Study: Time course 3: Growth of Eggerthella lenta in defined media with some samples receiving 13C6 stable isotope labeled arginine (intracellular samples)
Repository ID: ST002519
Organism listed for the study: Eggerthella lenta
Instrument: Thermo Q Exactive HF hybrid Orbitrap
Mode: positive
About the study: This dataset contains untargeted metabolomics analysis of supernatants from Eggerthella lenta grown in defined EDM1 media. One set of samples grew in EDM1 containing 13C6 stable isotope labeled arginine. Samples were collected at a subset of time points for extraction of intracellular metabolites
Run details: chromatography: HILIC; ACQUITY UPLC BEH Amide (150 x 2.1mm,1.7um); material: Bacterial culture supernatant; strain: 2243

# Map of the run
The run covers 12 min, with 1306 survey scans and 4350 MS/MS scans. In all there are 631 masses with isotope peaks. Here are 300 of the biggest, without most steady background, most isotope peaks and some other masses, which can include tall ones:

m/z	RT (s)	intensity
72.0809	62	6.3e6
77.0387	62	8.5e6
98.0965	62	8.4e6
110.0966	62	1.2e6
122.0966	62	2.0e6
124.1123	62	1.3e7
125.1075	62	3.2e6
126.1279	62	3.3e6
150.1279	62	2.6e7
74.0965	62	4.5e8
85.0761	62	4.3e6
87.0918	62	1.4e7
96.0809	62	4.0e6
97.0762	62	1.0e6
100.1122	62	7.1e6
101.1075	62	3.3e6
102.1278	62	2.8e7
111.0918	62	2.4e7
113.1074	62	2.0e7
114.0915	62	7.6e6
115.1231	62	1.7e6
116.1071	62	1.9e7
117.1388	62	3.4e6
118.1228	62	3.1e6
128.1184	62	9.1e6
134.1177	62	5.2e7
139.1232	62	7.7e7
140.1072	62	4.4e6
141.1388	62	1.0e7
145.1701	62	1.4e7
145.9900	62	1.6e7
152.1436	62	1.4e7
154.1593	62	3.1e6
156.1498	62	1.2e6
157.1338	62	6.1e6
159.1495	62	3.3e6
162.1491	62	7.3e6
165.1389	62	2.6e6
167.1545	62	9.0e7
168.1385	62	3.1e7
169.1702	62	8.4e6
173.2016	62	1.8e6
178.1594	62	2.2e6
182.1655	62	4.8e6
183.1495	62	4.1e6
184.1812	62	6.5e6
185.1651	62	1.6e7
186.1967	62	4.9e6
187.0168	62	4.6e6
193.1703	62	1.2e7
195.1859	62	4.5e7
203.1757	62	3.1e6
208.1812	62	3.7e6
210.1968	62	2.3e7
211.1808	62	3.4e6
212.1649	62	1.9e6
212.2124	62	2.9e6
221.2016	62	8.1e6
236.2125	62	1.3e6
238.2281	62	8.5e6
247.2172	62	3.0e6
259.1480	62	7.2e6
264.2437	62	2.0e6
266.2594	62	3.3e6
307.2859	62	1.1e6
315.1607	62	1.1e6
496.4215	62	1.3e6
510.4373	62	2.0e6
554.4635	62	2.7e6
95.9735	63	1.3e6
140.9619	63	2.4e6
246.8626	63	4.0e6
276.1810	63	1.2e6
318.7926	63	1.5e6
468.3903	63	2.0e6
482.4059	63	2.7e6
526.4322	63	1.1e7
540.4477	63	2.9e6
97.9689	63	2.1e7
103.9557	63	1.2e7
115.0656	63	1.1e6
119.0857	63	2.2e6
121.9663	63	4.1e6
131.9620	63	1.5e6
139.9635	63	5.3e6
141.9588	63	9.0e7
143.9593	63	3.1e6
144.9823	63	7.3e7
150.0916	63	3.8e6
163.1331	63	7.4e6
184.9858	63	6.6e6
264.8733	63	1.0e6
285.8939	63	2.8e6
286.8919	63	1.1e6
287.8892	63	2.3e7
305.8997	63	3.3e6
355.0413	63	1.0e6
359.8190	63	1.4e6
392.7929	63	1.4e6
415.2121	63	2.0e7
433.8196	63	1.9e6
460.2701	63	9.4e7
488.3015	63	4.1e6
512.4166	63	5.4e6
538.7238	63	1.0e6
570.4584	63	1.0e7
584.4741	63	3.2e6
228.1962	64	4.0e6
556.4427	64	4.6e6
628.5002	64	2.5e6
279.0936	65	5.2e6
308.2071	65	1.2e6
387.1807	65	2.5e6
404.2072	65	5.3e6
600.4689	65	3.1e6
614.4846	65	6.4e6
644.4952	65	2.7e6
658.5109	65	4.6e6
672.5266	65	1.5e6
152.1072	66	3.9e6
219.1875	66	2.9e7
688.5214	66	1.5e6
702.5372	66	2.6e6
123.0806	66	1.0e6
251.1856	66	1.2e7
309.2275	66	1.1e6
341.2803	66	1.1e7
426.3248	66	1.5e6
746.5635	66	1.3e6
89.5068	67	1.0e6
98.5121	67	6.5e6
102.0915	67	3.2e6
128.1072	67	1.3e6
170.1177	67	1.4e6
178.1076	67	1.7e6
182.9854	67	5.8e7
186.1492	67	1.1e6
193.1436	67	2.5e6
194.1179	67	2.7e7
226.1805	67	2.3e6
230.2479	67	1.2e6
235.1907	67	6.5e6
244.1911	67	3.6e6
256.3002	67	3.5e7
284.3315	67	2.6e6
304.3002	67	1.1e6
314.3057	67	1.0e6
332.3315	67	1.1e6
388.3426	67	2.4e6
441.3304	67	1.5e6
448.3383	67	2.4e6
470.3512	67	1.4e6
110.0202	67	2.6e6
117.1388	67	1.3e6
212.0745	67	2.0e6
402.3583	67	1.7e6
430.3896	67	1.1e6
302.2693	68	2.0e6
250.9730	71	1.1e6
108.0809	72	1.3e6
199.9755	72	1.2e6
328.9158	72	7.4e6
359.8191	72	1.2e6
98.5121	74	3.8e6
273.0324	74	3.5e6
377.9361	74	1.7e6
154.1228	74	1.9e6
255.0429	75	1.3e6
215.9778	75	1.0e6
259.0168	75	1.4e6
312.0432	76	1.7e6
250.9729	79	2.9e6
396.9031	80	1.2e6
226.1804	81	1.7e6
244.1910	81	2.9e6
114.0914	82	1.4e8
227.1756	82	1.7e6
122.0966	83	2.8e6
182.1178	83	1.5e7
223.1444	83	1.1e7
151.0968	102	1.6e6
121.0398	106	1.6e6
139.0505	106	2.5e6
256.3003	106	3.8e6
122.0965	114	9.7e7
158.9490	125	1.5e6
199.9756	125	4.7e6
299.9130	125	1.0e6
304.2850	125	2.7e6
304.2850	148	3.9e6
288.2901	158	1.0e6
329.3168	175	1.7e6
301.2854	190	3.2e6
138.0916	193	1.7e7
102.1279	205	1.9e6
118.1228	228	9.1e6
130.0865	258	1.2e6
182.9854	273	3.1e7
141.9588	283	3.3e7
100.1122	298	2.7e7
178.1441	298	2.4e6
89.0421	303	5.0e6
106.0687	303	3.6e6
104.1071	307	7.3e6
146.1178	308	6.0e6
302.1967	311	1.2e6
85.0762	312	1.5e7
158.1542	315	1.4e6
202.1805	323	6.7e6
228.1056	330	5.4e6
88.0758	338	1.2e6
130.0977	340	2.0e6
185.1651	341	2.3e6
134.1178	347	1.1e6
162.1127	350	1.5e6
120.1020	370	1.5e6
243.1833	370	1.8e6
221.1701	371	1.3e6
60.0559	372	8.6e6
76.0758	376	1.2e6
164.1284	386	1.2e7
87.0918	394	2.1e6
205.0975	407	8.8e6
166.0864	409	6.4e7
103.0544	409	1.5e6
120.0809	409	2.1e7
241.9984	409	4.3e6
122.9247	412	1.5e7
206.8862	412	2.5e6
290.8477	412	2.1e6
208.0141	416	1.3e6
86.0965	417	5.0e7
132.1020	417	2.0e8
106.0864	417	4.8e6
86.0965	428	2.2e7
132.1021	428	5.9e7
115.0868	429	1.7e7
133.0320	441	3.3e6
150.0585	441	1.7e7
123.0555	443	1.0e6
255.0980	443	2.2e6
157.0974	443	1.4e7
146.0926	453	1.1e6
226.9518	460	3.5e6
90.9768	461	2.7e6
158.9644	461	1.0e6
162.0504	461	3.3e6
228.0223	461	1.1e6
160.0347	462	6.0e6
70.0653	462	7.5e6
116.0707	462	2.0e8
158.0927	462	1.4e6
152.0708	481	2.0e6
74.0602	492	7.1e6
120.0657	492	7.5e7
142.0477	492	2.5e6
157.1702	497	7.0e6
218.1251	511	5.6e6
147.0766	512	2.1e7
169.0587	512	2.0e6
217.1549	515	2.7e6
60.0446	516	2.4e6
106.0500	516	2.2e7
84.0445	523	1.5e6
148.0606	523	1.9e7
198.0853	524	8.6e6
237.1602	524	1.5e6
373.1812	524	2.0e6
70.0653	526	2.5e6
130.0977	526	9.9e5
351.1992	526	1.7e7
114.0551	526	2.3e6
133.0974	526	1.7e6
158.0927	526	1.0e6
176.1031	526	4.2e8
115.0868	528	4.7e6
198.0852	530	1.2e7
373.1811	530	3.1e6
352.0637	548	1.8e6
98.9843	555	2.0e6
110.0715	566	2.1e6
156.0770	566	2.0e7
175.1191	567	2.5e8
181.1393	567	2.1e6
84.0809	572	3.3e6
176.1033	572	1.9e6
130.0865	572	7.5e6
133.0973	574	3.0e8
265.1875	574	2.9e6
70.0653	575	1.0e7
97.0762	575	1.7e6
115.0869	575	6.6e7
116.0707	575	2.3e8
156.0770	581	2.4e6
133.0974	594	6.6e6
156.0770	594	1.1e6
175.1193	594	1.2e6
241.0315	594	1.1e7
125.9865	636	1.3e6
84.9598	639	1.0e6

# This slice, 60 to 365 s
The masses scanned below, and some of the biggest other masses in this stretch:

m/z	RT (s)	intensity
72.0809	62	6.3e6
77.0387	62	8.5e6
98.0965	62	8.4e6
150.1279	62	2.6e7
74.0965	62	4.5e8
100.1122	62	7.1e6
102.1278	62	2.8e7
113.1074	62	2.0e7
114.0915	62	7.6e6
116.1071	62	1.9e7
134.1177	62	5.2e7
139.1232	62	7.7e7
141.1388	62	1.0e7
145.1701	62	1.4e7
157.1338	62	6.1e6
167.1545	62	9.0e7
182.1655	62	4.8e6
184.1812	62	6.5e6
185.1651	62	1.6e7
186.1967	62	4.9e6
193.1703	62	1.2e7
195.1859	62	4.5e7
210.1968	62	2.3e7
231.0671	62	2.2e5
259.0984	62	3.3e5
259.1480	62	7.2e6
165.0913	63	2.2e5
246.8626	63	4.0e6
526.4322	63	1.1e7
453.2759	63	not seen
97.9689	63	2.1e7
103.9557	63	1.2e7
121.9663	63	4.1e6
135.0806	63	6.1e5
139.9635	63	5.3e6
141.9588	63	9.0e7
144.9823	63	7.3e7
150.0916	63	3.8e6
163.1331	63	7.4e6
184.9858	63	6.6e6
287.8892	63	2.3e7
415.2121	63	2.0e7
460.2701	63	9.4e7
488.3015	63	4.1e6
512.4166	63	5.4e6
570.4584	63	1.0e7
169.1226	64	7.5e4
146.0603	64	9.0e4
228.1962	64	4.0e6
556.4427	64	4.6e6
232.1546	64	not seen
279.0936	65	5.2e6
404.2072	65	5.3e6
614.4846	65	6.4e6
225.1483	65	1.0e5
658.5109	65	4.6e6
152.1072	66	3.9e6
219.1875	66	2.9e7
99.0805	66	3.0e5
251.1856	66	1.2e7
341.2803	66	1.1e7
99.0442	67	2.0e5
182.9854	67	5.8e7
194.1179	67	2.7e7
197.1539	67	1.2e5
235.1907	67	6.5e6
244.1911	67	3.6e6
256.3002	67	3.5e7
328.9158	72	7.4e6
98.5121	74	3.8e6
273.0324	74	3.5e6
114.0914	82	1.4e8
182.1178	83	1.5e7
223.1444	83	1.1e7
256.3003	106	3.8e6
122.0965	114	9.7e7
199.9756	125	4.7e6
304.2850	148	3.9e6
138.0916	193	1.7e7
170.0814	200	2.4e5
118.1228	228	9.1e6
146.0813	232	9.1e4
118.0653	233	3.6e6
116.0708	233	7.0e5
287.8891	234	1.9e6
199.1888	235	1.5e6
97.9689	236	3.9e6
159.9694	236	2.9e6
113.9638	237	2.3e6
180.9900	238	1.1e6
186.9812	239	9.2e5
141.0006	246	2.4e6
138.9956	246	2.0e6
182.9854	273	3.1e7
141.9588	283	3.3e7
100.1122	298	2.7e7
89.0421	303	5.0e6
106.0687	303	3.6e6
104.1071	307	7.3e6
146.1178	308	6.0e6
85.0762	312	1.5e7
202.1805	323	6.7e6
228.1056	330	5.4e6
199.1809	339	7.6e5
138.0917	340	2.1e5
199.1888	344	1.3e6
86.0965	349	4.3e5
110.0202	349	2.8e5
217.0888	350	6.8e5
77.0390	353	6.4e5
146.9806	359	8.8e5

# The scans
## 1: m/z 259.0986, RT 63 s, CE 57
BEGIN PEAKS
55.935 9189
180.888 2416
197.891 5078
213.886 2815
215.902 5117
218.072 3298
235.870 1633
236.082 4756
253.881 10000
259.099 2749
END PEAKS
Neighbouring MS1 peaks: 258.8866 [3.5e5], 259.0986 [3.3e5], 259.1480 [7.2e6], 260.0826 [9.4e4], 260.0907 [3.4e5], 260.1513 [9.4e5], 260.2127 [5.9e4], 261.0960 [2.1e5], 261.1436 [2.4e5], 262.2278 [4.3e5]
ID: No confident match or formula. The spectrum may be mixed.

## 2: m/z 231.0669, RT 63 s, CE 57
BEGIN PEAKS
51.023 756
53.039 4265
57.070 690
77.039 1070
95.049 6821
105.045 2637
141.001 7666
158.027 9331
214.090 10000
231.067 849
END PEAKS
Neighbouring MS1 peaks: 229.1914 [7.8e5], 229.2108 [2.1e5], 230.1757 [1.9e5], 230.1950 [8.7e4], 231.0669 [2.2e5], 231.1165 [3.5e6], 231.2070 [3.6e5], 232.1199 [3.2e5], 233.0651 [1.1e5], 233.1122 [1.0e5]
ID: Small ions: 105.045 C6H5N2+, 95.049 C6H7O+, 77.039 C6H5+, 57.070 C4H9+, 53.039 C4H5+, 51.023 C4H3+. The spectrum may be mixed.

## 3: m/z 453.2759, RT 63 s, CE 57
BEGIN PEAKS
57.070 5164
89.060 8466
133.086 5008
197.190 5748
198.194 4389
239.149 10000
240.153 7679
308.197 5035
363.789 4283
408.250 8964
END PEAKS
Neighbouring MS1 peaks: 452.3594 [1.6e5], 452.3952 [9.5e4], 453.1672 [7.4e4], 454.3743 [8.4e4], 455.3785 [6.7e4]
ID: Small ions: 133.086 C6H13O3+, 89.060 C4H9O2+, 57.070 C4H9+. Commonly read as 133.086 (polyethylene glycol unit), 89.060 (polyethylene glycol unit), though other structures fit.

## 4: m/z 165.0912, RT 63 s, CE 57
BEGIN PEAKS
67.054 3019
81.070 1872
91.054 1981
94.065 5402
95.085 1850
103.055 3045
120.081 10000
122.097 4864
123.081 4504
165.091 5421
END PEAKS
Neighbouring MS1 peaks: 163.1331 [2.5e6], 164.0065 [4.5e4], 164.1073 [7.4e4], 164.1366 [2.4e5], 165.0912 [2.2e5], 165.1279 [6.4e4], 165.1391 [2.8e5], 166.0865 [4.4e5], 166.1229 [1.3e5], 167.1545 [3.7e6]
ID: Mass differences fit C2H2O to 123.081. Small ions: 123.081 C8H11O+, 120.081 C8H10N+, 103.055 C8H7+, 95.085 C7H11+, 94.065 C6H8N+, 91.054 C7H7+, 81.070 C6H9+, 67.054 C5H7+. Commonly read as 120.081 (phenylalanine immonium), 91.054 (benzyl or tropylium), though other structures fit. The spectrum may be mixed.

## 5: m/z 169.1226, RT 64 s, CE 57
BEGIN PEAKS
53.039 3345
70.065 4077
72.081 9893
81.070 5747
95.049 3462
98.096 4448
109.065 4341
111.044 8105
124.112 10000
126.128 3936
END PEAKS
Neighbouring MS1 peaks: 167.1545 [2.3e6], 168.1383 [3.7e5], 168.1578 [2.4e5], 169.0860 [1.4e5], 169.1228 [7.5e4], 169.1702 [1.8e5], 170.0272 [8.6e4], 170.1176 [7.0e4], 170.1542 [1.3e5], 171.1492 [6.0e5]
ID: Small ions: 124.112 C8H14N+, 111.044 C6H7O2+, 109.065 C7H9O+, 98.096 C6H12N+, 95.049 C6H7O+, 81.070 C6H9+, 53.039 C4H5+. The spectrum may be mixed.

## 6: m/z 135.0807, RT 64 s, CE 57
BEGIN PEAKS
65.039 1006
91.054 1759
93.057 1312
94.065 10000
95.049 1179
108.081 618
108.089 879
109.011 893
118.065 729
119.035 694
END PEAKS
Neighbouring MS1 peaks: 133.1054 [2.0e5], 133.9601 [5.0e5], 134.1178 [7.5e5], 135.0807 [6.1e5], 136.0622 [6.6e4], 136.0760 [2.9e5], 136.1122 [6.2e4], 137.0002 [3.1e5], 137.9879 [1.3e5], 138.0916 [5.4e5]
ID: Likely formula C9H10O ([M+H]+, ion C9H11O+). Some main peaks are unassigned, so the spectrum may be mixed.

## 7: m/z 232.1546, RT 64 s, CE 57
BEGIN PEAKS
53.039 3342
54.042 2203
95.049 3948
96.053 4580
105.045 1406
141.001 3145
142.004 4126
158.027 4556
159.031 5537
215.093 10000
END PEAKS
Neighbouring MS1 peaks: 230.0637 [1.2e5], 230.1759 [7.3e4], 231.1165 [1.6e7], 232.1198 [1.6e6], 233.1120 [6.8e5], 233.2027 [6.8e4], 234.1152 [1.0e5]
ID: Best ion formula, uncertain: C11H22NO4+. This scan alone may not settle the call. Some main peaks are unassigned, so the spectrum may be mixed.

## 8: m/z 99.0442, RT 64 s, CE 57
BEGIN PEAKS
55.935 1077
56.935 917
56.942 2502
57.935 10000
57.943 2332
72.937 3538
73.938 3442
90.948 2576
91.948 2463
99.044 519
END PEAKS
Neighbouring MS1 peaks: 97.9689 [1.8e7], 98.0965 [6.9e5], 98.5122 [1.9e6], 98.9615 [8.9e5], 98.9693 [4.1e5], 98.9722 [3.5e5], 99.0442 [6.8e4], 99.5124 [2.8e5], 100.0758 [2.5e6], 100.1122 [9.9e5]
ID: Reads as inorganic or metal-containing ion. (p = 0.80) The spectrum may be mixed.

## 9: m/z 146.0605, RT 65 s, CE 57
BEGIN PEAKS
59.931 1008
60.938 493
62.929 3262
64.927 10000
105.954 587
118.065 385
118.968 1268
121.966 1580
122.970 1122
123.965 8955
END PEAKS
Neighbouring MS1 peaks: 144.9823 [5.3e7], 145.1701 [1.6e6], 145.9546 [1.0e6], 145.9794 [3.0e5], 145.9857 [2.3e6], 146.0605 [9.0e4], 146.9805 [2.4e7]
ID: Reads as inorganic or metal-containing ion. (p = 0.80) The spectrum may be mixed.

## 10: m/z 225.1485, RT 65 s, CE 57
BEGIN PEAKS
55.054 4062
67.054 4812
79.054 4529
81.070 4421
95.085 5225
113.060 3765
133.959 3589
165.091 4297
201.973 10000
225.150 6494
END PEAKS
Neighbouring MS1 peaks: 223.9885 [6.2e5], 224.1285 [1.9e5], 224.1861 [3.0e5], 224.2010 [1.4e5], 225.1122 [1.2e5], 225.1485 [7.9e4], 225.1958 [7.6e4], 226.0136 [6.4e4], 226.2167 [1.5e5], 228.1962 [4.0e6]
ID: Best ion formula, uncertain: C13H21O3+. (p = 0.81) The spectrum may be mixed.
Annotated peaks:
55.054 C4H7+ (C9H14O3 lost)
67.054 C5H7+ (C8H14O3 lost)
79.054 C6H7+ (C7H14O3 lost)
81.070 C6H9+ (C7H12O3 lost)
95.085 C7H11+ (C6H10O3 lost)
113.060 C6H9O2+ (C7H12O lost)
165.091 C10H13O2+ (C3H8O lost)
225.150 C13H21O3+ precursor

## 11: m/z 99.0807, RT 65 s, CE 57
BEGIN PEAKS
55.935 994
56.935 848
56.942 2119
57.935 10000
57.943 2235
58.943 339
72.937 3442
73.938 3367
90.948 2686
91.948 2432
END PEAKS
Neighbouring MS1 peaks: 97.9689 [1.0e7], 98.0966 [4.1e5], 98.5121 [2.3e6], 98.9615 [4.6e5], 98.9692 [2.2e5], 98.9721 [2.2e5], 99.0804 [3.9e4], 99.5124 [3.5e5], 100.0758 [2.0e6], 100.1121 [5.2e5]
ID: Reads as inorganic or metal-containing ion. (p = 0.80) The spectrum may be mixed.

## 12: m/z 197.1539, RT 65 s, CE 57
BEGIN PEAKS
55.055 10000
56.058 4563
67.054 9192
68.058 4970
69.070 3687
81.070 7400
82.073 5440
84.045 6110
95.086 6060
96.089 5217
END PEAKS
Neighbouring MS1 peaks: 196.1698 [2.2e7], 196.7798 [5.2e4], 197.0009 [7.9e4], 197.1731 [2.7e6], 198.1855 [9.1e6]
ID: Small ions: 95.086 C7H11+, 81.070 C6H9+, 69.070 C5H9+, 67.054 C5H7+, 55.055 C4H7+. The spectrum may be mixed.

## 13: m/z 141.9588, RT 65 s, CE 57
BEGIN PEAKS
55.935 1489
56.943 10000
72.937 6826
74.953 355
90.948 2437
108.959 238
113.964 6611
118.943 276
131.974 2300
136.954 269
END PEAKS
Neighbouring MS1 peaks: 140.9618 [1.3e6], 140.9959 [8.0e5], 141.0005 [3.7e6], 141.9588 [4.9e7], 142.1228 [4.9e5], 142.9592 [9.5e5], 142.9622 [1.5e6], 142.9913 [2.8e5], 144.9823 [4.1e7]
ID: Reads as inorganic or metal-containing ion. (p = 0.80)

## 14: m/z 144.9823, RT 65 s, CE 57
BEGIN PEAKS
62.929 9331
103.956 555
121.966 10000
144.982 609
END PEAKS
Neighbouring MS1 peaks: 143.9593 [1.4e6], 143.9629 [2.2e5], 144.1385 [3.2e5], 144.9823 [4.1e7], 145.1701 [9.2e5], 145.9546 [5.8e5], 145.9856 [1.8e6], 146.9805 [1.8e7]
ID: Reads as inorganic or metal-containing ion. (p = 0.80)

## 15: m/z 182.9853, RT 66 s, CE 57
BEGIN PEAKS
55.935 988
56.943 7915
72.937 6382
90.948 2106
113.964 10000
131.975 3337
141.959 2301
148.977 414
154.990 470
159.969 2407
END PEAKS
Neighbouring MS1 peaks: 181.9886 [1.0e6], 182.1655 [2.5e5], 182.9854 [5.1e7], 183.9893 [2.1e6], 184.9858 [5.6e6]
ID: Reads as inorganic or metal-containing ion. (p = 0.80)

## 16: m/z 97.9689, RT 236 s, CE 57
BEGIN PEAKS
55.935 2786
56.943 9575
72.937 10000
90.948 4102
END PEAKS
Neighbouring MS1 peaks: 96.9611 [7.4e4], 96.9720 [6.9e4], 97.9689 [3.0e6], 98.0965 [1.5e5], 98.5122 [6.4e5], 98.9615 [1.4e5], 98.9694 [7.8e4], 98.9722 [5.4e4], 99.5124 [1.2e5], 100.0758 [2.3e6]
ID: Reads as inorganic or metal-containing ion. (p = 0.80)

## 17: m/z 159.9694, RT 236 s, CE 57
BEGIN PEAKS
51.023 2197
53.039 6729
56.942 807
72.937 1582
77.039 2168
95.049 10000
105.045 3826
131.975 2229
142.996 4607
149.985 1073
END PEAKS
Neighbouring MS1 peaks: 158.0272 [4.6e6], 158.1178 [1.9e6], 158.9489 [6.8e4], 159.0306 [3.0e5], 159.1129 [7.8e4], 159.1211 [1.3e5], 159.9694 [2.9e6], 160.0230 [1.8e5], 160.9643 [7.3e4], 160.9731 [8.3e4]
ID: Mass differences fit CO to 131.975.

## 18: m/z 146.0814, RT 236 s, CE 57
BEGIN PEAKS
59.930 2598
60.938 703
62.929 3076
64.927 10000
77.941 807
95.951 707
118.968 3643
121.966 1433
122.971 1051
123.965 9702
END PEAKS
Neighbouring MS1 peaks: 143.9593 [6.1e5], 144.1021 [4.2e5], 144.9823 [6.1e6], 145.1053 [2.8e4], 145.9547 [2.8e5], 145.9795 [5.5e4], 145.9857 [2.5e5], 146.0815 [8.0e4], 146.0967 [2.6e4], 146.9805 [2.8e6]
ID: Reads as inorganic or metal-containing ion. This scan alone may not settle the call. (p = 0.78) The spectrum may be mixed.

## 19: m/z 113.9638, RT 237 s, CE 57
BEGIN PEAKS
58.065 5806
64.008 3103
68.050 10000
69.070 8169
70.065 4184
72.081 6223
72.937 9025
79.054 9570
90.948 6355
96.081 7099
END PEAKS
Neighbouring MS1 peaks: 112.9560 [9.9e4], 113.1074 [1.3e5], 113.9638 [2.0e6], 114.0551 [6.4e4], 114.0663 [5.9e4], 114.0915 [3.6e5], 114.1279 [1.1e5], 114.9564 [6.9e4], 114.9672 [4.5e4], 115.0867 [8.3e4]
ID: Probably not a sample metabolite as such: iron adduct ion, FeC2H4NO+. (p = 0.97)

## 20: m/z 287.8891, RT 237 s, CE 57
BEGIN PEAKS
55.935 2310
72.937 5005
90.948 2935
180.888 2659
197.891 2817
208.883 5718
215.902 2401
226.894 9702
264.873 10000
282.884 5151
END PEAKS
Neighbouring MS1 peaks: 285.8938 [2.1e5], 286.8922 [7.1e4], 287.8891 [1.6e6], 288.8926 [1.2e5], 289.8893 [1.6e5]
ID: Reads as inorganic or metal-containing ion. (p = 0.80)

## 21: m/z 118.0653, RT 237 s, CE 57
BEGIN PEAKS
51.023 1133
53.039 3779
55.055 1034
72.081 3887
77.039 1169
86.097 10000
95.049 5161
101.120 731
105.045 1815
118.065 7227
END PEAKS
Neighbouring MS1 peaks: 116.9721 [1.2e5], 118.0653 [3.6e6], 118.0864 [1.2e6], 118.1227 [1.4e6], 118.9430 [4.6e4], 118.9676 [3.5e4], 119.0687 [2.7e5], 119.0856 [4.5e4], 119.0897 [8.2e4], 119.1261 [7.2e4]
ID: Composition C8H8N+; not identified further. Some main peaks are unassigned, so the spectrum may be mixed.

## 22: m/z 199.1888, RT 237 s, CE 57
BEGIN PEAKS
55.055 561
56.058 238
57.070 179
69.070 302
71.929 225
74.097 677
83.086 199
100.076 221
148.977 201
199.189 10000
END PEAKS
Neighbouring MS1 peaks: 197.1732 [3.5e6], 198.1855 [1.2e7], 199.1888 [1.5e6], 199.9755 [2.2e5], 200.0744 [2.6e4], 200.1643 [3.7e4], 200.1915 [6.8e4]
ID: Small ions: 74.097 C4H12N+.

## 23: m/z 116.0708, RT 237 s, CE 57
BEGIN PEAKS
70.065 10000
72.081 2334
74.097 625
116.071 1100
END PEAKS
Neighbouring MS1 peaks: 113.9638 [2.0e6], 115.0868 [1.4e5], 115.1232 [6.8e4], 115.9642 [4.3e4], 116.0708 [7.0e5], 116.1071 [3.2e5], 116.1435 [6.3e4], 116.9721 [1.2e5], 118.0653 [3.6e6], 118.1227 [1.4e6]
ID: Likely Proline, O=C(O)C1CCCN1 or a close isomer (C5H9NO2, [M+H]+). (p = 0.78). Likely class: Carboxylic acids and derivatives.
Structure candidates for C5H9NO2 [M+H]+, most likely first:
Proline, O=C(O)C1CCCN1, p=0.39
2-(prop-1-enylamino)acetic acid, CC=CNCC(=O)O, p=0.03
not listed, p=0.58
Annotated peaks:
70.065 C4H8N+ (CH2O2 lost)
72.081 C4H10N+ (CO2 lost)
116.071 C5H10NO2+ precursor

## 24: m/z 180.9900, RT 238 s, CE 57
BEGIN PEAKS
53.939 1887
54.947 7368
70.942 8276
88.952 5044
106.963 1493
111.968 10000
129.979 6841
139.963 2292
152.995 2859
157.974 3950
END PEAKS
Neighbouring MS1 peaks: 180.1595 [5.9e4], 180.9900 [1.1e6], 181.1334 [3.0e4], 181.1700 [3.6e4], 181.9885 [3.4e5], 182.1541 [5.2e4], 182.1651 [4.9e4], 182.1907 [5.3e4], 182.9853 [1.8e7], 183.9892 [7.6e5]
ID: Reads as inorganic or metal-containing ion. (p = 0.80)

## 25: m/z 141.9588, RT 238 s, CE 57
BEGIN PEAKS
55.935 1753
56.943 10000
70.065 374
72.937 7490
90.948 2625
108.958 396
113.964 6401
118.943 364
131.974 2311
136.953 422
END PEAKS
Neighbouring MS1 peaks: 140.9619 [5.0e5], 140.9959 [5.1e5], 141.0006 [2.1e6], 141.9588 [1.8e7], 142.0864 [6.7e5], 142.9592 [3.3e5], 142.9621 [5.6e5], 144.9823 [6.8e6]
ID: Reads as inorganic or metal-containing ion. (p = 0.80)

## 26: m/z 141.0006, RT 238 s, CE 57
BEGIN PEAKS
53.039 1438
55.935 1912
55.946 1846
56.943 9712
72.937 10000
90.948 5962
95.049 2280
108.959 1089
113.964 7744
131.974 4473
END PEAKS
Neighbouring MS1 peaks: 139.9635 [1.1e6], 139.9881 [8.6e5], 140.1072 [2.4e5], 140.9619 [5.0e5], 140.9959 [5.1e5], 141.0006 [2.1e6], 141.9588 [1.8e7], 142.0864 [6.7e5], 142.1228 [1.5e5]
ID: Reads as inorganic or metal-containing ion. (p = 0.80)

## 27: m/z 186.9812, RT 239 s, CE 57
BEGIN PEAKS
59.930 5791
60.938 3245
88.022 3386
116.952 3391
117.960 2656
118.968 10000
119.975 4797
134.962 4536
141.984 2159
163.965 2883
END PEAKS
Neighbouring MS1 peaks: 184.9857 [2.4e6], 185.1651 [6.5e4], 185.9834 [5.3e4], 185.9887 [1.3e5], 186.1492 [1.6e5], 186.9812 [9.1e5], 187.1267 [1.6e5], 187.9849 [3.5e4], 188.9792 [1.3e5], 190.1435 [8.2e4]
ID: Reads as inorganic or metal-containing ion. (p = 0.80)

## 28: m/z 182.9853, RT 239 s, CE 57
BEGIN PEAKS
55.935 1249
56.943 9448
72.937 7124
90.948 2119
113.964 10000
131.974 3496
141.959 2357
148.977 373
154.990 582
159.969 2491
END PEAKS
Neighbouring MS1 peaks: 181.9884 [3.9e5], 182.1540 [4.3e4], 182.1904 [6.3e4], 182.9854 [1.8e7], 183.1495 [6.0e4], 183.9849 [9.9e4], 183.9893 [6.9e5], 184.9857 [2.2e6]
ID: Reads as inorganic or metal-containing ion. (p = 0.80)

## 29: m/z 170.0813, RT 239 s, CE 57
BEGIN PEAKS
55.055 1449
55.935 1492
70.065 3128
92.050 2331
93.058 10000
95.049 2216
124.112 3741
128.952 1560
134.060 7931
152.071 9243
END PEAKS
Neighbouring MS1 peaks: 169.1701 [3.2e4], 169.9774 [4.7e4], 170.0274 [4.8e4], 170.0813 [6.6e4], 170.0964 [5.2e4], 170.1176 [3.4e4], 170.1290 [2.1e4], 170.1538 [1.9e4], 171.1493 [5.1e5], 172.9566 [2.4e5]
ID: Likely formula C8H11NO3 ([M+H]+, ion C8H12NO3+). (p = 0.81) The spectrum may be mixed.
Structure candidates for C8H11NO3 [M+H]+, most likely first:
pyridoxine, Cc1ncc(CO)c(CO)c1O, p=0.23
1-(3-methoxy-2-pyridinyl)ethane-1,2-diol, COc1cccnc1C(O)CO, p=0.09
not listed, p=0.68
Annotated peaks:
55.055 C4H7+ (C4H5NO3 lost)
70.065 C4H8N+ (C4H4O3 lost)
92.050 C6H6N+ (C2H6O3 lost)
93.058 C6H7N+•
95.049 C6H7O+ (C2H5NO2 lost)
134.060 C8H8NO+ (2 H2O lost)
152.071 C8H10NO2+ (H2O lost)

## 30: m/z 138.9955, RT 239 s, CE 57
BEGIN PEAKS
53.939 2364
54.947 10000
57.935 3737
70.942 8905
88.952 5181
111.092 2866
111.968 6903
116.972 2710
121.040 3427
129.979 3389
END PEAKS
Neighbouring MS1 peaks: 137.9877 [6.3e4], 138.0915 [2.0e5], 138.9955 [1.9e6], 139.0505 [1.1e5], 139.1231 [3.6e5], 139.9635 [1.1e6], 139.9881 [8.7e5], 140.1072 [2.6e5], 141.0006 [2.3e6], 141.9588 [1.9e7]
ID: Reads as inorganic or metal-containing ion. (p = 0.80)

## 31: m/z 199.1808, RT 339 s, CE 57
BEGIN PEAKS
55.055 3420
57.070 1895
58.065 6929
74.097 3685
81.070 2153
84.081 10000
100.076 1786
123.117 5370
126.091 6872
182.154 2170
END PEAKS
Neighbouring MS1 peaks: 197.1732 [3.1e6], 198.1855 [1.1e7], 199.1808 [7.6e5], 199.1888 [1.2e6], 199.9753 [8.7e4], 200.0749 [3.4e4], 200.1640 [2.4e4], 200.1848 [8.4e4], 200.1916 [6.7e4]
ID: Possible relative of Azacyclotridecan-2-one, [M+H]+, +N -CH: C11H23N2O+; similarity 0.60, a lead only. Formula candidates: C11H23N2O+ 0.96. Top candidate: [M+H]+ of C11H22N2O. If C11H23N2O+: fragment formulas: 182.154 C11H20NO+, 126.091 C7H12NO+, 123.117 C9H15+, 100.076 C5H10NO+, 84.081 C5H10N+, 81.070 C6H9+, 74.097 C4H12N+, 58.065 C3H8N+, 57.070 C4H9+, 55.055 C4H7+. The spectrum may be mixed.

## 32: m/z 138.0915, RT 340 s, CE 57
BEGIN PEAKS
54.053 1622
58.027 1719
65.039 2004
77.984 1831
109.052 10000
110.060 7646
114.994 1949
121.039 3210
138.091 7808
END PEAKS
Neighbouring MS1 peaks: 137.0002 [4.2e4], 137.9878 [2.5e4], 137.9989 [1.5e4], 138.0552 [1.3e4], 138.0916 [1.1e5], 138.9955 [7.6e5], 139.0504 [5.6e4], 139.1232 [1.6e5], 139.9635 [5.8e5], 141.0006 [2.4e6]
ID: Likely formula C8H11NO ([M+H]+, ion C8H12NO+). (p = 0.95).
Structure candidates for C8H11NO [M+H]+, most likely first:
p-phenetidine, CCOc1ccc(N)cc1, p=0.13
4-(ethylamino)phenol, CCNc1ccc(O)cc1, p=0.07
not listed, p=0.80
Annotated peaks:
65.039 C5H5+ (C3H7NO lost)
109.052 C6H7NO+•
110.060 C6H8NO+ (C2H4 lost)
138.091 C8H12NO+ precursor

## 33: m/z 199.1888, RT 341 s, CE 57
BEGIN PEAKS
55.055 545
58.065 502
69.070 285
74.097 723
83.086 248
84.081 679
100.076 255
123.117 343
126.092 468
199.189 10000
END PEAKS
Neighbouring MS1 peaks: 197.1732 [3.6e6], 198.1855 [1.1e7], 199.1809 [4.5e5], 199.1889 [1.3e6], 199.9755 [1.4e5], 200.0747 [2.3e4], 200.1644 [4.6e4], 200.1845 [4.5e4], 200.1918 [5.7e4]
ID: Small ions: 74.097 C4H12N+.

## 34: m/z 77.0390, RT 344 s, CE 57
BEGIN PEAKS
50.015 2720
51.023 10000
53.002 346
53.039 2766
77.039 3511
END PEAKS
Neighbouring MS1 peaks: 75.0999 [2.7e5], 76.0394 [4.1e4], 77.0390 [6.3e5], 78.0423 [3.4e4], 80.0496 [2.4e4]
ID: Composition C6H5+; not identified further. May be an in-source fragment. (p = 0.91).
Annotated peaks:
50.015 C4H2+•
51.023 C4H3+ (C2H2 lost)
77.039 C6H5+ precursor

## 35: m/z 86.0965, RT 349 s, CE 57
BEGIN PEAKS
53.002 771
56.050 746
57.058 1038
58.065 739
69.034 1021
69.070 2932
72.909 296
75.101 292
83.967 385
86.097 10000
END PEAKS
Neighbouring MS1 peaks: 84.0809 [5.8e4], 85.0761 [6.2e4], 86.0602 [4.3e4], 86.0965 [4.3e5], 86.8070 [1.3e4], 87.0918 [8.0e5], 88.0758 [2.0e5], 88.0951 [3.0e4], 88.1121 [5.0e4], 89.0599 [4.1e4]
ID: Likely formula C5H11N ([M+H]+, ion C5H12N+). (p = 0.79).
Structure candidates for C5H11N [M+H]+, most likely first:
pentan-2-imine, CCCC(C)=N, p=0.07
Piperidine, C1CCNCC1, p=0.07
not listed, p=0.86
Annotated peaks:
56.050 C3H6N+ (C2H6 lost)
58.065 C3H8N+ (C2H4 lost)
69.070 C5H9+ (NH3 lost)
86.097 C5H12N+ precursor

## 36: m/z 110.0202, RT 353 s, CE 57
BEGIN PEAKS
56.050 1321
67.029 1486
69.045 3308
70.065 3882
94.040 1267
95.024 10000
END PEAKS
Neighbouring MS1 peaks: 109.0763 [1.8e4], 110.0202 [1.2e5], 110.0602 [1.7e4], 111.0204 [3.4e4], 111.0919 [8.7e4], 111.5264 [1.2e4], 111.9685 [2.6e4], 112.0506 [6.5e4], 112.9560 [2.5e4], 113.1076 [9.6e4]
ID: No annotation.

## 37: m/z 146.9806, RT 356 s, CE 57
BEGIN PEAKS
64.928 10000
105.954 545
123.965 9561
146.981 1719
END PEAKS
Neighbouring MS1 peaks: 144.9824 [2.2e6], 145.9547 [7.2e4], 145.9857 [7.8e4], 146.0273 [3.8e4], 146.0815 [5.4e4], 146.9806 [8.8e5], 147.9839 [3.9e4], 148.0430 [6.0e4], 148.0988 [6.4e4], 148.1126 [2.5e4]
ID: Reads as inorganic or metal-containing ion. (p = 0.80)

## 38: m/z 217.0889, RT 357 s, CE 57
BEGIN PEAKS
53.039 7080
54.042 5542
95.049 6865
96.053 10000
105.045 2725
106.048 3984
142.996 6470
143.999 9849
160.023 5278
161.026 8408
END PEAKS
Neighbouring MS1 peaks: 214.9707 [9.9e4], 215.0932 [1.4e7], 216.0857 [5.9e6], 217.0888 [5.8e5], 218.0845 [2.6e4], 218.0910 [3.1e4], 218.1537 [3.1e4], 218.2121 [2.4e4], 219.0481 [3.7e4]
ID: Probably not a sample metabolite as such: magnesium adduct ion, MgC4H16N3O4Na+. (p = 0.55)

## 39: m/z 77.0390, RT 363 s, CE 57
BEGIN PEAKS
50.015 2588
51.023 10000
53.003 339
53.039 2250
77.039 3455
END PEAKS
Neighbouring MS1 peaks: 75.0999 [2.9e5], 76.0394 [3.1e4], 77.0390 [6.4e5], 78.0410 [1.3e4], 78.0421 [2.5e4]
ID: Tentatively Phenol, Oc1ccccc1 (C6H6O, [M+H-H2O]+). (p = 0.61).
Structure candidates for C6H6O [M+H-H2O]+, most likely first:
Phenol, Oc1ccccc1, p=0.61
not listed, p=0.39
Annotated peaks:
50.015 C4H2+•
51.023 C4H3+ (C2H2 lost)
77.039 C6H5+ precursor

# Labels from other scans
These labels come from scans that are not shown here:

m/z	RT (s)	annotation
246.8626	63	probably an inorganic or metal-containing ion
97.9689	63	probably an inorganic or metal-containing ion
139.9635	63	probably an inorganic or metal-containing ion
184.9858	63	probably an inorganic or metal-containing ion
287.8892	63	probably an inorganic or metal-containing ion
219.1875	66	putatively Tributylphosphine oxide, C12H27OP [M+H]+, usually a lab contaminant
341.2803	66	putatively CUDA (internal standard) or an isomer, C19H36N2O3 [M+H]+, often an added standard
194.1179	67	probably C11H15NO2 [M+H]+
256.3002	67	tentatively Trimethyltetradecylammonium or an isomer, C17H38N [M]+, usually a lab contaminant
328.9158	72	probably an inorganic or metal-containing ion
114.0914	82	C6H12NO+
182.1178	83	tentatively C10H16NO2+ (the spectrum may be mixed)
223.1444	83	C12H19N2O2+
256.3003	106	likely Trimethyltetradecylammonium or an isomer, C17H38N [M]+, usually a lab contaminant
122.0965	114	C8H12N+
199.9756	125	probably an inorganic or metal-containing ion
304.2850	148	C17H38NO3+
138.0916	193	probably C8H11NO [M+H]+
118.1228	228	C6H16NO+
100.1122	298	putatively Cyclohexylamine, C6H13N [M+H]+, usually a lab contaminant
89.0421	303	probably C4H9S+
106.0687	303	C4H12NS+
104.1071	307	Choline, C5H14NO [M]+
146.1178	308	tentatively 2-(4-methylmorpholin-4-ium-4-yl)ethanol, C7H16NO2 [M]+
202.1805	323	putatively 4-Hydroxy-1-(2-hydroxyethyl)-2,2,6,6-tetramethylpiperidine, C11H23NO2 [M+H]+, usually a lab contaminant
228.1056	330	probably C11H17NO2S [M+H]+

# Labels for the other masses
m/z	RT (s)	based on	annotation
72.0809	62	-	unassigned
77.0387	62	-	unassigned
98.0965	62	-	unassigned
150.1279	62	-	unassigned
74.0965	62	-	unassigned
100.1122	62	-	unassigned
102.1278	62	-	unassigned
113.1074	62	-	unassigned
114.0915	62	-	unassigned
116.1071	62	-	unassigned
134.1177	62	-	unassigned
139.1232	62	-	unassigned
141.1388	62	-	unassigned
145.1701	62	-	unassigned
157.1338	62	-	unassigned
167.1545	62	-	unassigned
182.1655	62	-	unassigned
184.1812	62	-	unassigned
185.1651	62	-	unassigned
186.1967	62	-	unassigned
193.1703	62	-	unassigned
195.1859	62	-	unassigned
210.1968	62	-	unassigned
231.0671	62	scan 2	unassigned
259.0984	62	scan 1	unassigned
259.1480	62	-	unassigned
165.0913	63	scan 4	unassigned
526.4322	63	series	likely an ethoxylated polymer, one of a series with steps of C2H4O
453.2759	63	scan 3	unassigned
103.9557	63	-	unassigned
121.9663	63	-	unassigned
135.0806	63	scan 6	probably C9H10O [M+H]+ (the spectrum may be mixed)
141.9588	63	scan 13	probably an inorganic or metal-containing ion
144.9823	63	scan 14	probably an inorganic or metal-containing ion
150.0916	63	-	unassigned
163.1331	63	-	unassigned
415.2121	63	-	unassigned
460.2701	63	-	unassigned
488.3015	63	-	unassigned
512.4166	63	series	likely an ethoxylated polymer, one of a series with steps of C2H4O
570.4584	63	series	likely an ethoxylated polymer, one of a series with steps of C2H4O
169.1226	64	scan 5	unassigned
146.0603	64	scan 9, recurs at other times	probably an inorganic or metal-containing ion (perhaps background, or a peak's tail)
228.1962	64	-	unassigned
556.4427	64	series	likely an ethoxylated polymer, one of a series with steps of C2H4O
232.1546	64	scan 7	tentatively C11H22NO4+ (the spectrum may be mixed) (not in the survey scan, so doubtful)
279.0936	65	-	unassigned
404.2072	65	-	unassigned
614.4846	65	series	likely an ethoxylated polymer, one of a series with steps of C2H4O
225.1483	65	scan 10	tentatively C13H21O3+ (the spectrum may be mixed), in a PEG-type series, so probably a contaminant
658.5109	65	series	likely an ethoxylated polymer, one of a series with steps of C2H4O
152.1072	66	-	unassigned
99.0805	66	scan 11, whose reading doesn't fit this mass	unassigned
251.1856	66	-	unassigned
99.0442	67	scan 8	probably an inorganic or metal-containing ion
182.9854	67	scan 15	probably an inorganic or metal-containing ion
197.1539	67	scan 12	unassigned
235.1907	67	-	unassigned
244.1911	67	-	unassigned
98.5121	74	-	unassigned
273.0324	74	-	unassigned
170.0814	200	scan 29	probably C8H11NO3 [M+H]+ (the spectrum may be mixed)
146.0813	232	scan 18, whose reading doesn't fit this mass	unassigned
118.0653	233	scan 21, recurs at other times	probably C8H8N+ (the spectrum may be mixed) (perhaps background, or a peak's tail)
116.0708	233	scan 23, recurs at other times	likely Proline or an isomer, C5H9NO2 [M+H]+ (perhaps background, or a peak's tail)
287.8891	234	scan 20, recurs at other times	probably an inorganic or metal-containing ion (perhaps background, or a peak's tail)
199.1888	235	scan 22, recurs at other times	unassigned (perhaps background, or a peak's tail)
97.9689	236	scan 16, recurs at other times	probably an inorganic or metal-containing ion (perhaps background, or a peak's tail)
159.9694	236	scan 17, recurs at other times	unassigned (perhaps background, or a peak's tail)
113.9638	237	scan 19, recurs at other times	probably an iron adduct ion (perhaps background, or a peak's tail)
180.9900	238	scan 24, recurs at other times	probably an inorganic or metal-containing ion (perhaps background, or a peak's tail)
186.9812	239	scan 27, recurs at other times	probably an inorganic or metal-containing ion (perhaps background, or a peak's tail)
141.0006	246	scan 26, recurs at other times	probably an inorganic or metal-containing ion (perhaps background, or a peak's tail)
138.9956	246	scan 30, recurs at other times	probably an inorganic or metal-containing ion (perhaps background, or a peak's tail)
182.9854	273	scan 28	probably an inorganic or metal-containing ion
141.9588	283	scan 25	probably an inorganic or metal-containing ion
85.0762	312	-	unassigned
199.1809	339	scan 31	unassigned
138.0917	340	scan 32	probably C8H11NO [M+H]+
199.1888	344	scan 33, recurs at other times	unassigned (perhaps background, or a peak's tail)
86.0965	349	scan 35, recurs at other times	probably C5H11N [M+H]+ (perhaps background, or a peak's tail)
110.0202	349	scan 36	unassigned
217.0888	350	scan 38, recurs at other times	probably a magnesium adduct ion (perhaps background, or a peak's tail)
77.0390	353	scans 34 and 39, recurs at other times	tentatively Phenol, C6H6O [M+H-H2O]+ (perhaps background, or a peak's tail)
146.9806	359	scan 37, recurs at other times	probably an inorganic or metal-containing ion (perhaps background, or a peak's tail)